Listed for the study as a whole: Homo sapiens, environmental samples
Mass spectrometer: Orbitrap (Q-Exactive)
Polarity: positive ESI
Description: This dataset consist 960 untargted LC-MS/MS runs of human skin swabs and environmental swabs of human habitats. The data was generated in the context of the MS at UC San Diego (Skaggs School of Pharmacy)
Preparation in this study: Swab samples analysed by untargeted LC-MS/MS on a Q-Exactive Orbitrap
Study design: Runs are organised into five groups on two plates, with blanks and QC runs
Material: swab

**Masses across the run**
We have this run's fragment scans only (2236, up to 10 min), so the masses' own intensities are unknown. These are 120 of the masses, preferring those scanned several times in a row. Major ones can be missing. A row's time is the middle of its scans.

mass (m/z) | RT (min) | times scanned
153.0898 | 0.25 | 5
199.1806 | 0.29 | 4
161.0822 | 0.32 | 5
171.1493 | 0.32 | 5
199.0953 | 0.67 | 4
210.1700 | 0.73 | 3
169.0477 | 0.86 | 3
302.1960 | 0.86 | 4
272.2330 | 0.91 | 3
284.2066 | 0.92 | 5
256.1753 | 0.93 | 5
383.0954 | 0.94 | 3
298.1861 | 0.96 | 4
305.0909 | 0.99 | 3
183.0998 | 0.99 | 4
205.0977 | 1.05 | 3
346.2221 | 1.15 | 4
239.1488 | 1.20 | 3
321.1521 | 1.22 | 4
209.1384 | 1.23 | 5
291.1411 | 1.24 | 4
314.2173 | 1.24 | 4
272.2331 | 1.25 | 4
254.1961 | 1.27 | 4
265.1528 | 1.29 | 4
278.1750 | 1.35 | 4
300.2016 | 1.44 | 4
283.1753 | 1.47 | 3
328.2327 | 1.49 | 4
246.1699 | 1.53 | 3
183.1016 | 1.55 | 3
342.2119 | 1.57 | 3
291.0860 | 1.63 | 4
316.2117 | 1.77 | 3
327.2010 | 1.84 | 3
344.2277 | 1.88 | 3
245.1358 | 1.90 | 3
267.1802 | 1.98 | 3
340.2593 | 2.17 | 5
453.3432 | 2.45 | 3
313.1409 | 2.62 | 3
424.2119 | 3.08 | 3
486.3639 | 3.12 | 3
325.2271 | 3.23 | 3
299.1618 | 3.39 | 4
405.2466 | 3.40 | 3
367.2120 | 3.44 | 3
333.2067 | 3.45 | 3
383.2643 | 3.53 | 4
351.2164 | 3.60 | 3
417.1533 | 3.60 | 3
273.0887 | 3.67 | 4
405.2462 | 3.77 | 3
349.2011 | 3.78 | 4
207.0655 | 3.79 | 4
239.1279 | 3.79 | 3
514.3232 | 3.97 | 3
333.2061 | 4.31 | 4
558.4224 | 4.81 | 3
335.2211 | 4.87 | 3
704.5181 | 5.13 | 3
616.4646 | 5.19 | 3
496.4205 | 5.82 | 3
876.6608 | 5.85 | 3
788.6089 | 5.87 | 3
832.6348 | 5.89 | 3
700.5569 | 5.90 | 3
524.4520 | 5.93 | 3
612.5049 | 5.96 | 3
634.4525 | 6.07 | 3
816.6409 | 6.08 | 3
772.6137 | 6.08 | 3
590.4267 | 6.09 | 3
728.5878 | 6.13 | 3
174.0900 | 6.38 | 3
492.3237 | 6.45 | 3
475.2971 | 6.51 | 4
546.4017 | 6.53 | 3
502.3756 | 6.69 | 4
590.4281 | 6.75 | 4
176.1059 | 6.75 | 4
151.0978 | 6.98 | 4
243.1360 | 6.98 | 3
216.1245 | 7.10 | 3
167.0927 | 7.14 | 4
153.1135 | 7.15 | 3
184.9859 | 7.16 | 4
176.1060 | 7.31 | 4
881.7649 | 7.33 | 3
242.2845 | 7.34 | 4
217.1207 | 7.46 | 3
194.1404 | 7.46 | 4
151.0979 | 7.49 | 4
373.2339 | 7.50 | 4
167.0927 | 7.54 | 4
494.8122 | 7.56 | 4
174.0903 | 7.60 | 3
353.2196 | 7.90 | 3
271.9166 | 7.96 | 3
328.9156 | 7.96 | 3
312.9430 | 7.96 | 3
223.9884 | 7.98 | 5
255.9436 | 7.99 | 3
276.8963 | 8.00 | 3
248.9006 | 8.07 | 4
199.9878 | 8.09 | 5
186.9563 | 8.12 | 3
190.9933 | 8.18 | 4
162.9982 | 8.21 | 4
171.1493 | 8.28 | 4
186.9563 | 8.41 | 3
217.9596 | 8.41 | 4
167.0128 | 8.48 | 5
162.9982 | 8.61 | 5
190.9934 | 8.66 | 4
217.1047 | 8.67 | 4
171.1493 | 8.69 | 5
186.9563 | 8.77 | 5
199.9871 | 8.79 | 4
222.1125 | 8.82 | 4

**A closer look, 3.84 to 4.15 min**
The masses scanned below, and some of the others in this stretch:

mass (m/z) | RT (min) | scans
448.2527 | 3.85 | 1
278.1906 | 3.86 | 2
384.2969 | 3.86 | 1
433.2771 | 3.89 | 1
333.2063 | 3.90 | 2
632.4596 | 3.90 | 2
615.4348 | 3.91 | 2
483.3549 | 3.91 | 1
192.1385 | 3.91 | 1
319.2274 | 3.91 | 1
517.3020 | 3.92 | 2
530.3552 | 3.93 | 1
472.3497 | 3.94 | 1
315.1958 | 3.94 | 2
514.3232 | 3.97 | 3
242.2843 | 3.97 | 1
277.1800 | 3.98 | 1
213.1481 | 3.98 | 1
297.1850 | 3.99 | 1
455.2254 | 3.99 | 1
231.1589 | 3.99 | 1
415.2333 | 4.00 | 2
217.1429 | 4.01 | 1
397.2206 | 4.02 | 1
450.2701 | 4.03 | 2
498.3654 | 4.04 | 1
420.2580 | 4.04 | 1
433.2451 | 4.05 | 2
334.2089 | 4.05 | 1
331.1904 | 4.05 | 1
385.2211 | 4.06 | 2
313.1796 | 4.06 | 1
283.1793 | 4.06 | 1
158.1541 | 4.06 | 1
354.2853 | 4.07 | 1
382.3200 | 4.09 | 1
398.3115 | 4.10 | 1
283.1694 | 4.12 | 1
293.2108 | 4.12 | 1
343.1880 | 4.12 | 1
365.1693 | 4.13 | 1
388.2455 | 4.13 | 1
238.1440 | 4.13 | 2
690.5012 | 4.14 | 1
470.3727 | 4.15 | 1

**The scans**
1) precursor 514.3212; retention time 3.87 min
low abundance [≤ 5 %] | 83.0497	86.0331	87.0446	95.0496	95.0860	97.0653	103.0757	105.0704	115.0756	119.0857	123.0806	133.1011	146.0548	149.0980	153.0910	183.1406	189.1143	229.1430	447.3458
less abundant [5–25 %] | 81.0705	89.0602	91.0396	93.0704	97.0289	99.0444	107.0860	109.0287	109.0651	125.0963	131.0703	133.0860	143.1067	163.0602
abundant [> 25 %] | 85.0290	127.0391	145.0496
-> Tentative composition C23H48NO11+. Confidence 0.50.
Peak formulas, by exact mass: 163.0602 = C6H11O5+; 145.0496 = C6H9O4+; 143.1067 = C8H15O2+; 131.0703 = C6H11O3+; 127.0391 = C6H7O3+; 125.0963 = C8H13O+; 123.0806 = C8H11O+; 115.0756 = C6H11O2+; 109.0651 = C7H9O+; 109.0287 = C6H5O2+; 107.0860 = C8H11+; 103.0757 = C5H11O2+; 99.0444 = C5H7O2+; 97.0653 = C6H9O+; 97.0289 = C5H5O2+; 95.0860 = C7H11+; 93.0704 = C7H9+; 91.0396 = C3H7O3+; 89.0602 = C4H9O2+; 87.0446 = C4H7O2+; 85.0290 = C4H5O2+; 81.0705 = C6H9+

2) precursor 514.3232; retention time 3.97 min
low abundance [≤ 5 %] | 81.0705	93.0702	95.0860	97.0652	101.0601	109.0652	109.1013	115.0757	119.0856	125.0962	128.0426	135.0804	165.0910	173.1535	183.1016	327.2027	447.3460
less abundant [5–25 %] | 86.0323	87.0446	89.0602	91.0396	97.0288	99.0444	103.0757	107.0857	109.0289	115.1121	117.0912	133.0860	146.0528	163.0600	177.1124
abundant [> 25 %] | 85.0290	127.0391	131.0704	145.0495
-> Tentative composition C23H48NO11+. Confidence 0.50.
Peak formulas, by exact mass: 177.1124 = C8H17O4+; 173.1535 = C10H21O2+; 163.0600 = C6H11O5+; 145.0495 = C6H9O4+; 131.0704 = C6H11O3+; 127.0391 = C6H7O3+; 125.0962 = C8H13O+; 117.0912 = C6H13O2+; 115.1121 = C7H15O+; 115.0757 = C6H11O2+; 109.0652 = C7H9O+; 109.0289 = C6H5O2+; 107.0857 = C8H11+; 103.0757 = C5H11O2+; 99.0444 = C5H7O2+; 97.0652 = C6H9O+; 97.0288 = C5H5O2+; 95.0860 = C7H11+; 91.0396 = C3H7O3+; 89.0602 = C4H9O2+; 87.0446 = C4H7O2+; 85.0290 = C4H5O2+

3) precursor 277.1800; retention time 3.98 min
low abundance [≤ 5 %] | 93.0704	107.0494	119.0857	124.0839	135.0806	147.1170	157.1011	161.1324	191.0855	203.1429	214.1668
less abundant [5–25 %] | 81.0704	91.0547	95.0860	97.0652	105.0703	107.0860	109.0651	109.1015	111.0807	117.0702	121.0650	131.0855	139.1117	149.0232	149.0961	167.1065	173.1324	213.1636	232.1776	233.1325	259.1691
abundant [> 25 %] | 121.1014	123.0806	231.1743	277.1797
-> [M+H]+ of C17H24O3; best candidate, uncertain: 13-Keto-8(14)-Podocarpen-18-oic acid, CC1(C(=O)O)CCCC2(C)C3CCC(=O)C=C3CCC12. Confidence 0.60.
Possible structures for C17H24O3 [M+H]+ (probability): 13-Keto-8(14)-Podocarpen-18-oic acid, CC1(C(=O)O)CCCC2(C)C3CCC(=O)C=C3CCC12 (0.60); other (0.40)
Peak formulas, by exact mass: 277.1797 = precursor; 259.1691 = C17H23O2+ loss of H2O; 231.1743 = C16H23O+ loss of CH2O2; 213.1636 = C16H21+ loss of CH2O2 + H2O; 203.1429 = C14H19O+ loss of C3H6O2; 173.1324 = C13H17+; 167.1065 = C10H15O2+; 161.1324 = C12H17+; 157.1011 = C12H13+; 149.0961 = C10H13O+; 149.0232 = C8H5O3+; 147.1170 = C11H15+; 139.1117 = C9H15O+; 135.0806 = C9H11O+; 131.0855 = C10H11+; 123.0806 = C8H11O+; 121.1014 = C9H13+; 121.0650 = C8H9O+; 119.0857 = C9H11+; 117.0702 = C9H9+; 111.0807 = C7H11O+; 109.1015 = C8H13+; 109.0651 = C7H9O+; 107.0860 = C8H11+; 107.0494 = C7H7O+; 105.0703 = C8H9+; 97.0652 = C6H9O+; 95.0860 = C7H11+; 93.0704 = C7H9+; 91.0547 = C7H7+; 81.0704 = C6H9+

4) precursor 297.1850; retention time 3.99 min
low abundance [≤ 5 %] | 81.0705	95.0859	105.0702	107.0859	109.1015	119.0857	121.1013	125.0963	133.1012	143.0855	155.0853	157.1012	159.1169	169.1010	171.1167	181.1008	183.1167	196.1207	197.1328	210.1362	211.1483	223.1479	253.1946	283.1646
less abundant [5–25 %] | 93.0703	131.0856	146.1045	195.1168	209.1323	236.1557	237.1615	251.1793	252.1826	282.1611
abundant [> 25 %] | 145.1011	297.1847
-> Composition C20H25O2+; not identified further. Confidence 1.00. Likely class: Prenol lipids.
Peak formulas, by exact mass: 297.1847 = precursor; 282.1611 = C19H22O2+•; 251.1793 = C19H23+ loss of CH2O2; 236.1557 = C18H20+•; 209.1323 = C16H17+ loss of C4H8O2; 195.1168 = C15H15+; 183.1167 = C14H15+; 181.1008 = C14H13+; 171.1167 = C13H15+; 169.1010 = C13H13+; 157.1012 = C12H13+; 145.1011 = C11H13+; 143.0855 = C11H11+; 131.0856 = C10H11+; 121.1013 = C9H13+; 119.0857 = C9H11+; 107.0859 = C8H11+; 95.0859 = C7H11+; 93.0703 = C7H9+

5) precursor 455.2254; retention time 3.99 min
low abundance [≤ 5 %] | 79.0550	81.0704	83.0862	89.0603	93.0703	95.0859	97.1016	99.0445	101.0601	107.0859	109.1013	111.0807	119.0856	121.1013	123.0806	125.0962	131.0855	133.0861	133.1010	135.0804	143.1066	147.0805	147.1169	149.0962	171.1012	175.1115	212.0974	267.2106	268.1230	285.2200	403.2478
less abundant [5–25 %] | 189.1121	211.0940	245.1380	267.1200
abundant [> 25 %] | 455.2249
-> Tentative composition C21H36NaO9+.
Peak formulas, by exact mass: 455.2249 = precursor; 285.2200 = C18H30NaO+; 267.2106 = C20H27+; 267.1200 = C12H20NaO5+; 245.1380 = C12H21O5+; 211.0940 = C9H16NaO4+; 189.1121 = C9H17O4+; 175.1115 = C12H15O+; 171.1012 = C9H15O3+; 149.0962 = C10H13O+; 147.0805 = C10H11O+; 143.1066 = C8H15O2+; 135.0804 = C9H11O+; 125.0962 = C8H13O+; 123.0806 = C8H11O+; 119.0856 = C9H11+; 111.0807 = C7H11O+; 109.1013 = C8H13+; 107.0859 = C8H11+; 101.0601 = C5H9O2+; 99.0445 = C5H7O2+; 97.1016 = C7H13+; 95.0859 = C7H11+; 93.0703 = C7H9+; 89.0603 = C4H9O2+; 83.0862 = C6H11+; 81.0704 = C6H9+

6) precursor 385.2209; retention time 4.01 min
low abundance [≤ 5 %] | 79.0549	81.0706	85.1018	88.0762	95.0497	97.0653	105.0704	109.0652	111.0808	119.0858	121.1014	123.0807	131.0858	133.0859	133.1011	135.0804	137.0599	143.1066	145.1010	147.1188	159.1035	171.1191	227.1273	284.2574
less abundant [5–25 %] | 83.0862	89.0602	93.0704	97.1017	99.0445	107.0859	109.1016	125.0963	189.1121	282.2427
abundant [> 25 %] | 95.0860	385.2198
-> By mass alone: 145.1010 C11H13+, 143.1066 C8H15O2+, 135.0804 C9H11O+, 131.0858 C10H11+, 125.0963 C8H13O+, 123.0807 C8H11O+, 121.1014 C9H13+, 119.0858 C9H11+, 111.0808 C7H11O+, 109.1016 C8H13+, 109.0652 C7H9O+, 107.0859 C8H11+, 105.0704 C8H9+, 99.0445 C5H7O2+, 97.1017 C7H13+, 97.0653 C6H9O+, 95.0860 C7H11+, 95.0497 C6H7O+, 93.0704 C7H9+, 89.0602 C4H9O2+, 88.0762 C4H10NO+, 85.1018 C6H13+, 83.0862 C6H11+, 81.0706 C6H9+, 79.0549 C6H7+. Commonly read as 89.0602 (polyethylene glycol unit), though other structures fit.

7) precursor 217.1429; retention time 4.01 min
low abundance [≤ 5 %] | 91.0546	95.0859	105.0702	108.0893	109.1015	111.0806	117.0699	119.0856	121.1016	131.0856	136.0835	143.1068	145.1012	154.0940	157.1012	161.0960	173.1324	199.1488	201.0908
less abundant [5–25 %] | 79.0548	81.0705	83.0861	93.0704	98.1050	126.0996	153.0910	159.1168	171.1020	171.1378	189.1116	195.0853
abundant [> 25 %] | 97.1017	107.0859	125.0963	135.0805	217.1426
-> [M+H]+ of C11H20O4; best candidate, uncertain: azelaic acid monoethyl ester, CCOC(=O)CCCCCCCC(=O)O. Confidence 0.55.
Possible structures for C11H20O4 [M+H]+ (probability): azelaic acid monoethyl ester, CCOC(=O)CCCCCCCC(=O)O (0.55); Undecanedioic acid, O=C(O)CCCCCCCCCC(=O)O (0.03); other (0.42)
Peak formulas, by exact mass: 217.1426 = precursor; 189.1116 = C9H17O4+ loss of C2H4; 171.1378 = C10H19O2+ loss of CH2O2; 171.1020 = C9H15O3+ loss of C2H6O; 153.0910 = C9H13O2+; 143.1068 = C8H15O2+ loss of C3H6O2; 135.0805 = C9H11O+; 125.0963 = C8H13O+ loss of C3H8O3; 111.0806 = C7H11O+; 109.1015 = C8H13+; 107.0859 = C8H11+; 97.1017 = C7H13+; 93.0704 = C7H9+; 83.0861 = C6H11+; 81.0705 = C6H9+; 79.0548 = C6H7+

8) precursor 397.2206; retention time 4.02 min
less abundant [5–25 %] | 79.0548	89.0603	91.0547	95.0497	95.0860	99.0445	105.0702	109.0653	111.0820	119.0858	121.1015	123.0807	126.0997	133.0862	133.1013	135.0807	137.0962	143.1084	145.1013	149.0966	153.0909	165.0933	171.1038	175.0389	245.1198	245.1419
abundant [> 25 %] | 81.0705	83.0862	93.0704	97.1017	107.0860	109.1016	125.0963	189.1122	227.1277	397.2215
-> Tentative composition C21H33O7+. This ion alone may not settle the call. Confidence 0.62.
Peak formulas, by exact mass: 397.2215 = precursor; 227.1277 = C12H19O4+; 189.1122 = C9H17O4+; 175.0389 = C10H7O3+; 153.0909 = C9H13O2+; 149.0966 = C10H13O+; 145.1013 = C11H13+; 137.0962 = C9H13O+; 135.0807 = C9H11O+; 125.0963 = C8H13O+; 123.0807 = C8H11O+; 121.1015 = C9H13+; 119.0858 = C9H11+; 109.1016 = C8H13+; 109.0653 = C7H9O+; 107.0860 = C8H11+; 105.0702 = C8H9+; 99.0445 = C5H7O2+; 97.1017 = C7H13+; 95.0860 = C7H11+; 95.0497 = C6H7O+; 93.0704 = C7H9+; 91.0547 = C7H7+; 89.0603 = C4H9O2+; 83.0862 = C6H11+; 81.0705 = C6H9+; 79.0548 = C6H7+

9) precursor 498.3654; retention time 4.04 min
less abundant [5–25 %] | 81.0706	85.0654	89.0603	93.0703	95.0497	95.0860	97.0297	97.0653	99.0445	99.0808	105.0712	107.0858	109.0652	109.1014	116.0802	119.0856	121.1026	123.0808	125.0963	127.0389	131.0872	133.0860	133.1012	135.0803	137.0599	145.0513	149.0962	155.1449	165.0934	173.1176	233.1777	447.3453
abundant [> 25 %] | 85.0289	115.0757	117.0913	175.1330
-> Likely formula C24H48O9 ([M+NH4]+, ion C24H52NO9+). Confidence 0.88.
Peak formulas, by exact mass: 175.1330 = C9H19O3+; 173.1176 = C9H17O3+; 149.0962 = C10H13O+; 137.0599 = C8H9O2+; 135.0803 = C9H11O+; 127.0389 = C6H7O3+; 125.0963 = C8H13O+; 123.0808 = C8H11O+; 119.0856 = C9H11+; 117.0913 = C6H13O2+; 115.0757 = C6H11O2+; 109.1014 = C8H13+; 109.0652 = C7H9O+; 107.0858 = C8H11+; 99.0808 = C6H11O+; 99.0445 = C5H7O2+; 97.0653 = C6H9O+; 95.0860 = C7H11+; 95.0497 = C6H7O+; 93.0703 = C7H9+; 89.0603 = C4H9O2+; 85.0654 = C5H9O+; 85.0289 = C4H5O2+; 81.0706 = C6H9+

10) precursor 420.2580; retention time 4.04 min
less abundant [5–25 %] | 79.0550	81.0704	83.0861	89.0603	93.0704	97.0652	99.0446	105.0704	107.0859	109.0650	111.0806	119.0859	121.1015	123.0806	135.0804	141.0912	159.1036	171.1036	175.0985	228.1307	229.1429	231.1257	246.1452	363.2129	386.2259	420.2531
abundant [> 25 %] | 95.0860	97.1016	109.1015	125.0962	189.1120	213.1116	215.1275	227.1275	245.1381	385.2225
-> Tentative composition C20H38NO8+.
Peak formulas, by exact mass: 385.2225 = C20H33O7+ loss of H2O + NH3; 245.1381 = C12H21O5+; 231.1257 = C14H17NO2+•; 229.1429 = C12H21O4+; 227.1275 = C12H19O4+; 215.1275 = C11H19O4+; 213.1116 = C11H17O4+; 189.1120 = C9H17O4+; 175.0985 = C11H13NO+•; 171.1036 = C12H13N+•; 159.1036 = C11H13N+•; 141.0912 = C8H13O2+; 135.0804 = C9H11O+; 125.0962 = C8H13O+; 123.0806 = C8H11O+; 121.1015 = C9H13+; 119.0859 = C9H11+; 111.0806 = C7H11O+; 109.1015 = C8H13+; 109.0650 = C7H9O+; 107.0859 = C8H11+; 105.0704 = C8H9+; 99.0446 = C5H7O2+; 97.1016 = C7H13+; 97.0652 = C6H9O+; 95.0860 = C7H11+; 93.0704 = C7H9+; 89.0603 = C4H9O2+; 83.0861 = C6H11+; 81.0704 = C6H9+; 79.0550 = C6H7+

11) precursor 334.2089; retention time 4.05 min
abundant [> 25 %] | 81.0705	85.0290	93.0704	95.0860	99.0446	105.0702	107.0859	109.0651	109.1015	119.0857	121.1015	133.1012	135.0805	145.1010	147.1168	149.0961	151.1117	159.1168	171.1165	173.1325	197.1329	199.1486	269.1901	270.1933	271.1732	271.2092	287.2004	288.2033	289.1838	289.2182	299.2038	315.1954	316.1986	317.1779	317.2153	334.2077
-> Likely formula C20H28O4 ([M+H]+, ion C20H29O4+). The selected precursor is its M+1 isotope peak. Confidence 0.86.

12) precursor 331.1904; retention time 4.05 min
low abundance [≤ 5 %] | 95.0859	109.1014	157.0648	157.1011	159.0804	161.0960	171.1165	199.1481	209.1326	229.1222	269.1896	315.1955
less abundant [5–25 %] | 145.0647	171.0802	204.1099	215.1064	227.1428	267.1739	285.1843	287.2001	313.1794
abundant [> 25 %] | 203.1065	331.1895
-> Composition C20H27O4+; not identified further. Confidence 1.00. Likely class: Prenol lipids.
Peak formulas, by exact mass: 331.1895 = precursor; 313.1794 = C20H25O3+ loss of H2O; 287.2001 = C19H27O2+ loss of CO2; 285.1843 = C19H25O2+ loss of CH2O2; 269.1896 = C19H25O+ loss of CH2O3; 267.1739 = C19H23O+ loss of CH2O2 + H2O; 227.1428 = C16H19O+; 215.1064 = C14H15O2+; 203.1065 = C13H15O2+; 171.0802 = C12H11O+; 145.0647 = C10H9O+

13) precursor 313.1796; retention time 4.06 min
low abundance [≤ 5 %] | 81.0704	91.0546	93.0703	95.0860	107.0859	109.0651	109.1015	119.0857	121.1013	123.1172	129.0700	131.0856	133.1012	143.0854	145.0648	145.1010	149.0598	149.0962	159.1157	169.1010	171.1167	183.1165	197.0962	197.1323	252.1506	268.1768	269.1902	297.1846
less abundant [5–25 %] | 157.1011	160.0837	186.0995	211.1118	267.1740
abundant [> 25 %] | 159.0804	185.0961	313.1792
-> Composition C20H25O3+; not identified further. Confidence 1.00. Likely class: Prenol lipids.
Peak formulas, by exact mass: 313.1792 = precursor; 269.1902 = C19H25O+ loss of CO2; 267.1740 = C19H23O+ loss of CH2O2; 211.1118 = C15H15O+; 197.0962 = C14H13O+; 185.0961 = C13H13O+; 159.0804 = C11H11O+; 157.1011 = C12H13+; 149.0598 = C9H9O2+; 145.1010 = C11H13+; 145.0648 = C10H9O+; 131.0856 = C10H11+; 107.0859 = C8H11+; 95.0860 = C7H11+; 91.0546 = C7H7+; 81.0704 = C6H9+

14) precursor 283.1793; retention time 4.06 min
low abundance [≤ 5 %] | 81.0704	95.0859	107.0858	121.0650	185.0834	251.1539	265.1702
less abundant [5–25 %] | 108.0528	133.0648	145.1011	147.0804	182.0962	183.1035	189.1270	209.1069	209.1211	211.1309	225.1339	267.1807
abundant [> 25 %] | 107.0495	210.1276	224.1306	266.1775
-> Candidate ion formulas, none certain: C18H23N2O+, score 0.74. If right, neutral C18H22N2O, [M+H]+. Assuming C18H23N2O+: fragment formulas: 210.1276 C15H16N+, 209.1069 C14H13N2+, 189.1270 C13H17O+, 182.0962 C13H12N+, 147.0804 C10H11O+, 145.1011 C11H13+, 133.0648 C9H9O+, 107.0495 C7H7O+.

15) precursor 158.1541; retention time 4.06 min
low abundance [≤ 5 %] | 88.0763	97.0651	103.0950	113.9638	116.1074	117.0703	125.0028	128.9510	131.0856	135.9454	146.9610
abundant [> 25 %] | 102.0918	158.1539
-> Likely formula C9H19NO ([M+H]+, ion C9H20NO+). A better scan would help confirm this. Confidence 0.79.
Peak formulas, by exact mass: 158.1539 = precursor; 102.0918 = C5H12NO+ loss of C4H8

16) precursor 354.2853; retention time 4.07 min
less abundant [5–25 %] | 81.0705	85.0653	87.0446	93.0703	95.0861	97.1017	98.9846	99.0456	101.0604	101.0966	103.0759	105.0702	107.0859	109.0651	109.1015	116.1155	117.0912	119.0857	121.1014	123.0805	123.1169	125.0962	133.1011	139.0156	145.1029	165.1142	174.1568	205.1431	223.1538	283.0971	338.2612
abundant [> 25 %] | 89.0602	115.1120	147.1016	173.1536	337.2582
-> Mass differences fit NH3 to 337.2582. By mass alone: 147.1016 C7H15O3+, 125.0962 C8H13O+, 123.1169 C9H15+, 123.0805 C8H11O+, 121.1014 C9H13+, 119.0857 C9H11+, 117.0912 C6H13O2+, 115.1120 C7H15O+, 109.1015 C8H13+, 109.0651 C7H9O+, 107.0859 C8H11+, 105.0702 C8H9+, 103.0759 C5H11O2+, 101.0966 C6H13O+, 101.0604 C5H9O2+, 97.1017 C7H13+, 95.0861 C7H11+, 93.0703 C7H9+, 89.0602 C4H9O2+, 87.0446 C4H7O2+, 85.0653 C5H9O+, 81.0705 C6H9+. Commonly read as 89.0602 (polyethylene glycol unit), though other structures fit.

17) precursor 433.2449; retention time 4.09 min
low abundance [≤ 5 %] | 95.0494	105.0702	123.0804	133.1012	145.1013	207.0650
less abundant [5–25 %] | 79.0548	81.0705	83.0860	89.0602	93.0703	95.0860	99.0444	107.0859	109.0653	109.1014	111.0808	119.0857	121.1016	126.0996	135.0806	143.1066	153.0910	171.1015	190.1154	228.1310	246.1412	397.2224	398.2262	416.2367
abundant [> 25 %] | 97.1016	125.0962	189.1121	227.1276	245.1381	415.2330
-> Probably not a sample metabolite as such: magnesium adduct ion, MgC18H39N3O5S+. Confidence 0.54.

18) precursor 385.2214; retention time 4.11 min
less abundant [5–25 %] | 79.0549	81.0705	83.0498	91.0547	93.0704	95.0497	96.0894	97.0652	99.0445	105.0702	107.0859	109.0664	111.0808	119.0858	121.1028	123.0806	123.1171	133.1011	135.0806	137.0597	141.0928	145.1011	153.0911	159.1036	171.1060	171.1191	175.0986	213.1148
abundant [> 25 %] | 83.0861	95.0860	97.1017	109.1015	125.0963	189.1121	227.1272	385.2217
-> Tentative composition C20H33O7+. This ion alone may not settle the call. Confidence 0.72.
Peak formulas, by exact mass: 385.2217 = precursor; 227.1272 = C12H19O4+; 189.1121 = C9H17O4+; 153.0911 = C9H13O2+; 145.1011 = C11H13+; 137.0597 = C8H9O2+; 135.0806 = C9H11O+; 125.0963 = C8H13O+; 123.1171 = C9H15+; 123.0806 = C8H11O+; 119.0858 = C9H11+; 111.0808 = C7H11O+; 109.1015 = C8H13+; 107.0859 = C8H11+; 105.0702 = C8H9+; 99.0445 = C5H7O2+; 97.1017 = C7H13+; 97.0652 = C6H9O+; 95.0860 = C7H11+; 95.0497 = C6H7O+; 93.0704 = C7H9+; 91.0547 = C7H7+; 83.0861 = C6H11+; 83.0498 = C5H7O+; 81.0705 = C6H9+; 79.0549 = C6H7+

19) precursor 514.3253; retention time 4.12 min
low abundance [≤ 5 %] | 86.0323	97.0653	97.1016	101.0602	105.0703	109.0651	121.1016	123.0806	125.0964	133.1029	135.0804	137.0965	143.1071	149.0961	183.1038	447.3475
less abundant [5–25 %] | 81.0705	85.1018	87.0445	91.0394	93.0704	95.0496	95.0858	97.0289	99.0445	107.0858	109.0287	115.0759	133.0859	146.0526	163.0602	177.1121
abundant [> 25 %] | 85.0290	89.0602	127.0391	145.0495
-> Tentative composition C23H48NO11+. Confidence 0.50.
Peak formulas, by exact mass: 177.1121 = C8H17O4+; 163.0602 = C6H11O5+; 149.0961 = C10H13O+; 145.0495 = C6H9O4+; 143.1071 = C8H15O2+; 137.0965 = C9H13O+; 135.0804 = C9H11O+; 127.0391 = C6H7O3+; 125.0964 = C8H13O+; 123.0806 = C8H11O+; 121.1016 = C9H13+; 115.0759 = C6H11O2+; 109.0651 = C7H9O+; 109.0287 = C6H5O2+; 107.0858 = C8H11+; 105.0703 = C8H9+; 101.0602 = C5H9O2+; 99.0445 = C5H7O2+; 97.1016 = C7H13+; 97.0653 = C6H9O+; 97.0289 = C5H5O2+; 95.0858 = C7H11+; 95.0496 = C6H7O+; 93.0704 = C7H9+; 91.0394 = C3H7O3+; 89.0602 = C4H9O2+; 87.0445 = C4H7O2+; 85.1018 = C6H13+; 85.0290 = C4H5O2+; 81.0705 = C6H9+

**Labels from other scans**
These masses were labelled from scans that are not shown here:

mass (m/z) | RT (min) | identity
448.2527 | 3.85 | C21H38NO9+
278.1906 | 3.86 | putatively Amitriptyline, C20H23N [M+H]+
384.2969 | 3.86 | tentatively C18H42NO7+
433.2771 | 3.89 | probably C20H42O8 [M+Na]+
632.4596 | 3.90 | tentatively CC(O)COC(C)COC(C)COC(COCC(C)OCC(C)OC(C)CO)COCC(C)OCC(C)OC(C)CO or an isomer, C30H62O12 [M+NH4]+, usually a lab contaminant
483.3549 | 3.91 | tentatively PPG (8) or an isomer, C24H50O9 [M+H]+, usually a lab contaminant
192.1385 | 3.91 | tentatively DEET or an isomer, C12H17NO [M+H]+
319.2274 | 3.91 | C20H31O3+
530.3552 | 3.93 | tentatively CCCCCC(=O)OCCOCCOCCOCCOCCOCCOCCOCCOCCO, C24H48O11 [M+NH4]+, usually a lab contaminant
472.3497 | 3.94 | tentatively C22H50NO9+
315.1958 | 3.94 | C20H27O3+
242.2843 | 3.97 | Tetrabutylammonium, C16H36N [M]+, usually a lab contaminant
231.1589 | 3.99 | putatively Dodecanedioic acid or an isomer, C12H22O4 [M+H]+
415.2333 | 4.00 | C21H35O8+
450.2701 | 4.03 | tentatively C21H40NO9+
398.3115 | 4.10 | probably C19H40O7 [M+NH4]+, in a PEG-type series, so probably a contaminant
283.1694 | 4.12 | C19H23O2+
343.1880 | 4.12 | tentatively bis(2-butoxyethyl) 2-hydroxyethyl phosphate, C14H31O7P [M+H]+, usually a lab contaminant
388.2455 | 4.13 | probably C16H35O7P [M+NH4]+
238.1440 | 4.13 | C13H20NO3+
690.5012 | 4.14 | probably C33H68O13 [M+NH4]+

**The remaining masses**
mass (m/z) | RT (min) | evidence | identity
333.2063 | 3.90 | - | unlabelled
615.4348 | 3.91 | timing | probably [M+H]+ of the molecule that gives 632.4596 (C30H62O12), usually a lab contaminant
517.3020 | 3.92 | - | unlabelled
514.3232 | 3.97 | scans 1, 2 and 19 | tentatively C23H48NO11+
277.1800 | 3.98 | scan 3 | tentatively 13-Keto-8(14)-Podocarpen-18-oic acid, C17H24O3 [M+H]+
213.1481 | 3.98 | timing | probably [M+H-H2O]+ of the molecule that gives 231.1589 (putatively Dodecanedioic acid or an isomer)
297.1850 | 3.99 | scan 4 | C20H25O2+
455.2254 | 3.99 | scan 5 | tentatively C21H36NaO9+
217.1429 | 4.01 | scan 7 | tentatively azelaic acid monoethyl ester, C11H20O4 [M+H]+
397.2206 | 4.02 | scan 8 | tentatively C21H33O7+
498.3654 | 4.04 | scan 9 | probably C24H48O9 [M+NH4]+
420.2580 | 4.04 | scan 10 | tentatively C20H38NO8+
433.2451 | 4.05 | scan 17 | probably a magnesium adduct ion
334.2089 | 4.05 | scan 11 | perhaps an isotope peak of C20H29O4+
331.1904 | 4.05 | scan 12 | C20H27O4+
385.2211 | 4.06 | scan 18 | tentatively C20H33O7+
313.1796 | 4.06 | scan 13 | C20H25O3+
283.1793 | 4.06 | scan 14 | unlabelled
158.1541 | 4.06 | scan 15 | probably C9H19NO [M+H]+
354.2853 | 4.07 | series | probably an ethoxylated polymer, one of a series with steps of C2H4O
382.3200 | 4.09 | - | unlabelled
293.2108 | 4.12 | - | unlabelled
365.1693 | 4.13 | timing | probably [M+Na]+ of the molecule that gives 343.1880 (tentatively bis(2-butoxyethyl) 2-hydroxyethyl phosphate), usually a lab contaminant
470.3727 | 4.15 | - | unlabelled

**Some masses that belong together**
- At 3.90 min, 2 masses probably come from one molecule, tentatively CC(O)COC(C)COC(C)COC(COCC(C)OCC(C)OC(C)CO)COCC(C)OCC(C)OC(C)CO or an isomer (C30H62O12), usually a lab contaminant: 632.4596 [M+NH4]+ and 615.4348 [M+H]+.
- At 3.99 min, 2 masses probably come from one molecule, putatively Dodecanedioic acid or an isomer (C12H22O4): 231.1589 [M+H]+ and 213.1481 [M+H-H2O]+.
- At 4.12 min, 2 masses probably come from one molecule, tentatively bis(2-butoxyethyl) 2-hydroxyethyl phosphate (C14H31O7P), usually a lab contaminant: 343.1880 [M+H]+ and 365.1693 [M+Na]+.